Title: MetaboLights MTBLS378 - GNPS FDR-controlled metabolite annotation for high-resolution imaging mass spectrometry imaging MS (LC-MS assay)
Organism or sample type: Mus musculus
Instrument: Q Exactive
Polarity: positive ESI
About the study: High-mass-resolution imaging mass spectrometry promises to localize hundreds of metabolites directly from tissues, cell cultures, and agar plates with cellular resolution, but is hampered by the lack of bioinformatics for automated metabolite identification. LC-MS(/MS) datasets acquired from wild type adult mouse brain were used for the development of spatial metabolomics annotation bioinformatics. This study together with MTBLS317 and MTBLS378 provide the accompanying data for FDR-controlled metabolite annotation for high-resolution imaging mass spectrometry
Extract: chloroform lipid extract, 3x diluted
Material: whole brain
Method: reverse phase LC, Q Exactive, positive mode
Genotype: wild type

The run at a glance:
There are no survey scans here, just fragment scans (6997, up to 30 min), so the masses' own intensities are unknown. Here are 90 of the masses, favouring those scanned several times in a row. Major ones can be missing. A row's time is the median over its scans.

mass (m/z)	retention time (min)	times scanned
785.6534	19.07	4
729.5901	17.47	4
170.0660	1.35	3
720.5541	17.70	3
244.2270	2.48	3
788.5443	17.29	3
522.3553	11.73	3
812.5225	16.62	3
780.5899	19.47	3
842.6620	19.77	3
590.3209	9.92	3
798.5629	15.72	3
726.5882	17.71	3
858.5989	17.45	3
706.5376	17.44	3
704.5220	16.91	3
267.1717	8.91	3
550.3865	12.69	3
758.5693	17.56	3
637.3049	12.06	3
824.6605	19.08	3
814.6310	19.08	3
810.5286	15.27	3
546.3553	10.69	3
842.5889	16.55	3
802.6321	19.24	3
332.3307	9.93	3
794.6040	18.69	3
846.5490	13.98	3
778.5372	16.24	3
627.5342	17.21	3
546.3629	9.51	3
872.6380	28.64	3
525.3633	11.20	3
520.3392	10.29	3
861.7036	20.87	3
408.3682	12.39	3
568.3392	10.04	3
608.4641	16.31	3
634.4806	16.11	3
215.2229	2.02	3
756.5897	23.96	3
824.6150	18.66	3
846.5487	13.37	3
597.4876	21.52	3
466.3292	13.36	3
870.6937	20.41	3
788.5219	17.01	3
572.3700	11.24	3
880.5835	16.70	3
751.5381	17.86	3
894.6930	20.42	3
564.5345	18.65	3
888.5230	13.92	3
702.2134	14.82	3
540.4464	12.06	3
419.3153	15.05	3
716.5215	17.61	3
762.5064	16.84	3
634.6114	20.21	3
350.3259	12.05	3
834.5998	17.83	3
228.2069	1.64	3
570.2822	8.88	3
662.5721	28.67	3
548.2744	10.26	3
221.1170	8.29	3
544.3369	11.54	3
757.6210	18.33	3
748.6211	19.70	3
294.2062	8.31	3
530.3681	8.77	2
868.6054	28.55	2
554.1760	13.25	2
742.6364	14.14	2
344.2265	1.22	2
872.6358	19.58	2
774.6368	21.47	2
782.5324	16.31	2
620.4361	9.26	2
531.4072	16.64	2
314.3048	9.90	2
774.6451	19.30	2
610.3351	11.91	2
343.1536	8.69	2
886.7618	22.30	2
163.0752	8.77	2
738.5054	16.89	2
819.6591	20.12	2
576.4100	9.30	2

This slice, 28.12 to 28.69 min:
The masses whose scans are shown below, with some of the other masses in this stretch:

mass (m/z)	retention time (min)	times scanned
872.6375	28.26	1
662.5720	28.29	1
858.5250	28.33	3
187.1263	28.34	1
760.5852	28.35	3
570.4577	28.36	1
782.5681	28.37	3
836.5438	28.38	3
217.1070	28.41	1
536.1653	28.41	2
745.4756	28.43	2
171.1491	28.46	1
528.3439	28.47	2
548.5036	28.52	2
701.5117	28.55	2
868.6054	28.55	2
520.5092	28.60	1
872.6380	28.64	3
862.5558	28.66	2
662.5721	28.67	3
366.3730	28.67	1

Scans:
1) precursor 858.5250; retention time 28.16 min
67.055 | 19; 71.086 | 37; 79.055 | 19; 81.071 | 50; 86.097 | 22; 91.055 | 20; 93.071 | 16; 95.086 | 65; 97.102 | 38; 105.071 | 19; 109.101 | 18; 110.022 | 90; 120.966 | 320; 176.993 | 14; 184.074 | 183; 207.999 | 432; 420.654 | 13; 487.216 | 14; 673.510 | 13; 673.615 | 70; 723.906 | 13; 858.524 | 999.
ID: Low-mass fragments fit 97.102 C7H13+, 95.086 C7H11+, 86.097 C5H12N+, 81.071 C6H9+, 71.086 C5H11+. No formula scored well. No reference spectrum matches.

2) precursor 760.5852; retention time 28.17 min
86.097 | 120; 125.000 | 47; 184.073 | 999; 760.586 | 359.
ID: [M+H]+ of PC 34:1, C42H82NO8P (rule-based lipid annotation). Sum composition; the individual chains are not resolved.
Peak assignments: 86.097 C5H12N+ | 125.000 C2H6O4P+ | 760.586 C42H83NO8P+ precursor

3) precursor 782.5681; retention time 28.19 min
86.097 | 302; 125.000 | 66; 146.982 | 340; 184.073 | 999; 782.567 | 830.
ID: Composition C42H82NNaO8P+; not identified further. Estimated probability 0.95.
Peak assignments: 86.097 C5H12N+ | 146.982 C2H5NaO4P+ | 782.567 C42H82NNaO8P+ precursor

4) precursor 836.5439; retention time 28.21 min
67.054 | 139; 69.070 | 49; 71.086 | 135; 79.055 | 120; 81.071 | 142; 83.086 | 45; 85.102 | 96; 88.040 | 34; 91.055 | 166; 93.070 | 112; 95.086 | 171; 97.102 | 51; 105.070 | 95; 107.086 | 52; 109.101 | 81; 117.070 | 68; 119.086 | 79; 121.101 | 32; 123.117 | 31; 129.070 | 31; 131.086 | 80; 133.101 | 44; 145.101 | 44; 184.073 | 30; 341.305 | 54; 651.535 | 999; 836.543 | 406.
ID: PS 40:6, C46H78NO10P, [M+H]+; phosphatidylserine by its class-specific fragments. Only the total of carbons and double bonds is known.
Peak assignments: 67.054 C5H7+ | 69.070 C5H9+ | 71.086 C5H11+ | 79.055 C6H7+ | 81.071 C6H9+ | 83.086 C6H11+ | 85.102 C6H13+ | 91.055 C7H7+ | 93.070 C7H9+ | 95.086 C7H11+ | 97.102 C7H13+ | 105.070 C8H9+ | 107.086 C8H11+ | 109.101 C8H13+ | 117.070 C9H9+ | 119.086 C9H11+ | 131.086 C10H11+ | 133.101 C10H13+ | 145.101 C11H13+ | 836.543 C46H79NO10P+ precursor

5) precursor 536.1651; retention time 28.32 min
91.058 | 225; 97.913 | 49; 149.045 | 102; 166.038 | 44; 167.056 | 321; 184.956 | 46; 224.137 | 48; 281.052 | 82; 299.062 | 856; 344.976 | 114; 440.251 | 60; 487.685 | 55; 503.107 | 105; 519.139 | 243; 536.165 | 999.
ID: Likely siloxane background ion. Estimated probability 0.95.

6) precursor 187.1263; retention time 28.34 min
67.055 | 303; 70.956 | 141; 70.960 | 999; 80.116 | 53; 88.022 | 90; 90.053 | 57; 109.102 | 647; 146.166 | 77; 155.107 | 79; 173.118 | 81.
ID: Low-mass fragments fit 109.102 C8H13+, 67.055 C5H7+. No formula scored well. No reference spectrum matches.

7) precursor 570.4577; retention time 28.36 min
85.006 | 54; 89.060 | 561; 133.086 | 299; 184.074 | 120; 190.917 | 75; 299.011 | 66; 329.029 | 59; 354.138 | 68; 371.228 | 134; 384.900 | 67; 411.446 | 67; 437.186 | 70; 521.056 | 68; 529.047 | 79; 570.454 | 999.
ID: Low-mass fragments fit 133.086 C6H13O3+, 89.060 C4H9O2+. No formula scored well. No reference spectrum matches.

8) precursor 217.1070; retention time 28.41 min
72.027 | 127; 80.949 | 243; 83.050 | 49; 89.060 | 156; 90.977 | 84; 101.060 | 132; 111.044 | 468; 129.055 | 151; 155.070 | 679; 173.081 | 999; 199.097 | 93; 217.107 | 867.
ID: C10H17O5+; most likely C10H16O5 as [M+H]+. No structure assigned. Estimated probability 0.78.
Chance of each structure: Lactone G (AA-DEG), O=C1CCCCC(=O)OCCOCCO1 as [M+H]+ (29%) | bis(2-hydroxyethyl) hexanedioate, O=C(CCCCC(=O)OCCO)OCCO as [M+H-H2O]+ (5%) | other (66%)
Peak assignments: 83.050 C5H7O+ loss of C5H10O4 | 89.060 C4H9O2+ loss of C6H8O3 | 101.060 C5H9O2+ loss of C5H8O3 | 111.044 C6H7O2+ loss of C4H10O3 | 129.055 C6H9O3+ loss of C4H8O2 | 155.070 C8H11O3+ loss of C2H6O2 | 173.081 C8H13O4+ loss of C2H4O | 199.097 C10H15O4+ loss of H2O | 217.107 C10H17O5+ precursor

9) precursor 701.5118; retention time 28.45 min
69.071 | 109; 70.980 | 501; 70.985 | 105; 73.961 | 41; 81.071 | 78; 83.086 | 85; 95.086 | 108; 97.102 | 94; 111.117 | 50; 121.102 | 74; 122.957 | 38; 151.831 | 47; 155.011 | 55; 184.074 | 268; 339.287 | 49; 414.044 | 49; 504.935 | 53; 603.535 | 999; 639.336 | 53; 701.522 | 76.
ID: C39H74O8P+; most likely C39H73O8P as [M+H]+. No structure assigned. Estimated probability 0.95.
Peak assignments: 69.071 C5H9+ | 81.071 C6H9+ | 83.086 C6H11+ | 95.086 C7H11+ | 97.102 C7H13+ | 111.117 C8H15+ | 121.102 C9H13+ | 155.011 C3H8O5P+ | 603.535 C39H71O4+ loss of H3PO4 | 701.522 C39H74O8P+ precursor

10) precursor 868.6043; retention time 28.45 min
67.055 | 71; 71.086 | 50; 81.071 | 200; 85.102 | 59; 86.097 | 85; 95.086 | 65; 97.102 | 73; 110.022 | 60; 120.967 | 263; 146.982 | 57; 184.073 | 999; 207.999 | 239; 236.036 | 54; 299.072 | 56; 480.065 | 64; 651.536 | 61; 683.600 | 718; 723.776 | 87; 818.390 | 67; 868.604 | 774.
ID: Composition C46H88NNaO10P+; not identified further. Estimated probability 0.95. Likely class: Glycerophospholipids. Another ion of the same compound would help confirm this.
Peak assignments: 67.055 C5H7+ | 71.086 C5H11+ | 81.071 C6H9+ | 85.102 C6H13+ | 86.097 C5H12N+ | 95.086 C7H11+ | 97.102 C7H13+ | 110.022 C3H5NNaO2+ | 146.982 C2H5NaO4P+ | 207.999 C3H8NNaO6P+ | 868.604 C46H88NNaO10P+ precursor

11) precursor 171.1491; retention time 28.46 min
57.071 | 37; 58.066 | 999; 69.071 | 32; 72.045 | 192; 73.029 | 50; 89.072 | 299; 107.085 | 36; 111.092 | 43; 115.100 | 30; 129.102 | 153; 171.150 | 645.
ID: Composition C9H19N2O+; not identified further. Estimated probability 1.00.
Chance of each structure for C9H18N2O [M+H]+: 3-Cyclohexyl-1,1-dimethylurea, CN(C)C(=O)NC1CCCCC1 (11%) | other (89%)
Peak assignments: 58.066 C3H8N+ loss of C6H11NO | 72.045 C3H6NO+ loss of C6H13N | 89.072 C3H9N2O+ loss of C6H10 | 111.092 C6H11N2+ loss of C3H8O | 129.102 C6H13N2O+ loss of C3H6 | 171.150 C9H19N2O+ precursor

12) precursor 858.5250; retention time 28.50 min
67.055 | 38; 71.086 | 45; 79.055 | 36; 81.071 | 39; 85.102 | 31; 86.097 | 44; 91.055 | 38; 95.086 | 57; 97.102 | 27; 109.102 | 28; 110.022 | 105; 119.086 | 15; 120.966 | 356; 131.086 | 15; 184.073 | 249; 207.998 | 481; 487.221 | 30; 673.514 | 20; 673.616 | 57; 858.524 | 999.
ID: C46H78NNaO10P+; most likely C46H78NO10P as [M+Na]+. No structure assigned. Estimated probability 0.91.
Peak assignments: 67.055 C5H7+ | 71.086 C5H11+ | 79.055 C6H7+ | 81.071 C6H9+ | 85.102 C6H13+ | 86.097 C5H12N+ | 91.055 C7H7+ | 95.086 C7H11+ | 97.102 C7H13+ | 109.102 C8H13+ | 110.022 C3H5NNaO2+ | 207.998 C3H8NNaO6P+ | 858.524 C46H78NNaO10P+ precursor

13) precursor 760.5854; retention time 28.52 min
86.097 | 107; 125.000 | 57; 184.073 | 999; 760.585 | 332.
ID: [M+H]+ of PC 34:1, C42H82NO8P (rule-based lipid annotation).
Peak assignments: 86.097 C5H12N+ | 125.000 C2H6O4P+ | 760.585 C42H83NO8P+ precursor

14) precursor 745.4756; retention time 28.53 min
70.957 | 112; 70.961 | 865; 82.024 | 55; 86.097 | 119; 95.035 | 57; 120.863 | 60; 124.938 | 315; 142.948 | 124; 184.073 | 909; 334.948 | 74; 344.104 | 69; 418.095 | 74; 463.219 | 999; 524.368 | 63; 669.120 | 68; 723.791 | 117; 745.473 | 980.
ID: Low-mass fragments fit 95.035 C3H3N4+, 86.097 C5H12N+. No formula scored well. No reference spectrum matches.

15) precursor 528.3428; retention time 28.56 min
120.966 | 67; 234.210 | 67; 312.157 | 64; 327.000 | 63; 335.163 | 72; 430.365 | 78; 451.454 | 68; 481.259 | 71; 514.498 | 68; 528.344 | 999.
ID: Best ion formula, uncertain: C26H52NNaO6P+.

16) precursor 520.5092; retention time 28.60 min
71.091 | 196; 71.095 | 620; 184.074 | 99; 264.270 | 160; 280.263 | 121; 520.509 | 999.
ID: Best ion formula, uncertain: C34H66NO2+.

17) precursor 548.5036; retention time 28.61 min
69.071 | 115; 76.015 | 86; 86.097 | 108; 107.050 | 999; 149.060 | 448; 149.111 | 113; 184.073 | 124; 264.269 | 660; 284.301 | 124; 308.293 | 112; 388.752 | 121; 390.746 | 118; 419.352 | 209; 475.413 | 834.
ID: Composition C35H66NO3+; not identified further. Estimated probability 1.00.
Peak assignments: 69.071 C5H9+ | 107.050 C7H7O+ | 149.060 C9H9O2+ | 264.269 C18H34N+ | 419.352 C27H47O3+ loss of C8H19N

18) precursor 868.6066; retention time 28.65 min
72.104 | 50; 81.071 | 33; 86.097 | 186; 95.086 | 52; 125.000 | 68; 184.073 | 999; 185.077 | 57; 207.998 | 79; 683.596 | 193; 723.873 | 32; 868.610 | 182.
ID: Best ion formula, uncertain: C46H88NNaO10P+. Another ion of the same compound would help confirm this. Estimated probability 0.58.
Peak assignments: 86.097 C5H12N+ | 95.086 C7H11+ | 207.998 C3H8NNaO6P+ | 683.596 C43H80NaO4+ loss of C3H8NO6P | 868.610 C46H88NNaO10P+ precursor

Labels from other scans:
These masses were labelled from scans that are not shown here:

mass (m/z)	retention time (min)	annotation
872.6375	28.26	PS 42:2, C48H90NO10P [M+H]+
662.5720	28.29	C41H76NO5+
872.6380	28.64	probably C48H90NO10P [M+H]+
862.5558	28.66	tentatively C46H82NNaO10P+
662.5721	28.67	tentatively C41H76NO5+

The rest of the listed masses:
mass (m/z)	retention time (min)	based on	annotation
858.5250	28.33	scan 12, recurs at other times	probably C46H78NO10P [M+Na]+ (perhaps background, or a peak's tail)
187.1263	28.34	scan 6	unknown
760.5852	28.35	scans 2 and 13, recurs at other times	PC 34:1, C42H82NO8P [M+H]+ (perhaps background, or a peak's tail)
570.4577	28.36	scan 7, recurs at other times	unknown (perhaps background, or a peak's tail)
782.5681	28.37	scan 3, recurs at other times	C42H82NNaO8P+ (perhaps background, or a peak's tail)
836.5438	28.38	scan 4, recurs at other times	PS 40:6, C46H78NO10P [M+H]+ (perhaps background, or a peak's tail)
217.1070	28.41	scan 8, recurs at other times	probably C10H16O5 [M+H]+ (perhaps background, or a peak's tail)
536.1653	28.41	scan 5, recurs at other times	probably a siloxane background ion (perhaps background, or a peak's tail)
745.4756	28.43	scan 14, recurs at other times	unknown (perhaps background, or a peak's tail)
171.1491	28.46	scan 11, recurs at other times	C9H19N2O+ (perhaps background, or a peak's tail)
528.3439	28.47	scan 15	tentatively C26H52NNaO6P+
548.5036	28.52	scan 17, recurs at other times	C35H66NO3+ (perhaps background, or a peak's tail)
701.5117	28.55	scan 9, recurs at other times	probably C39H73O8P [M+H]+ (perhaps background, or a peak's tail)
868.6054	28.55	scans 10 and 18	probably C46H88NNaO10P+
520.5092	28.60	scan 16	tentatively C34H66NO2+
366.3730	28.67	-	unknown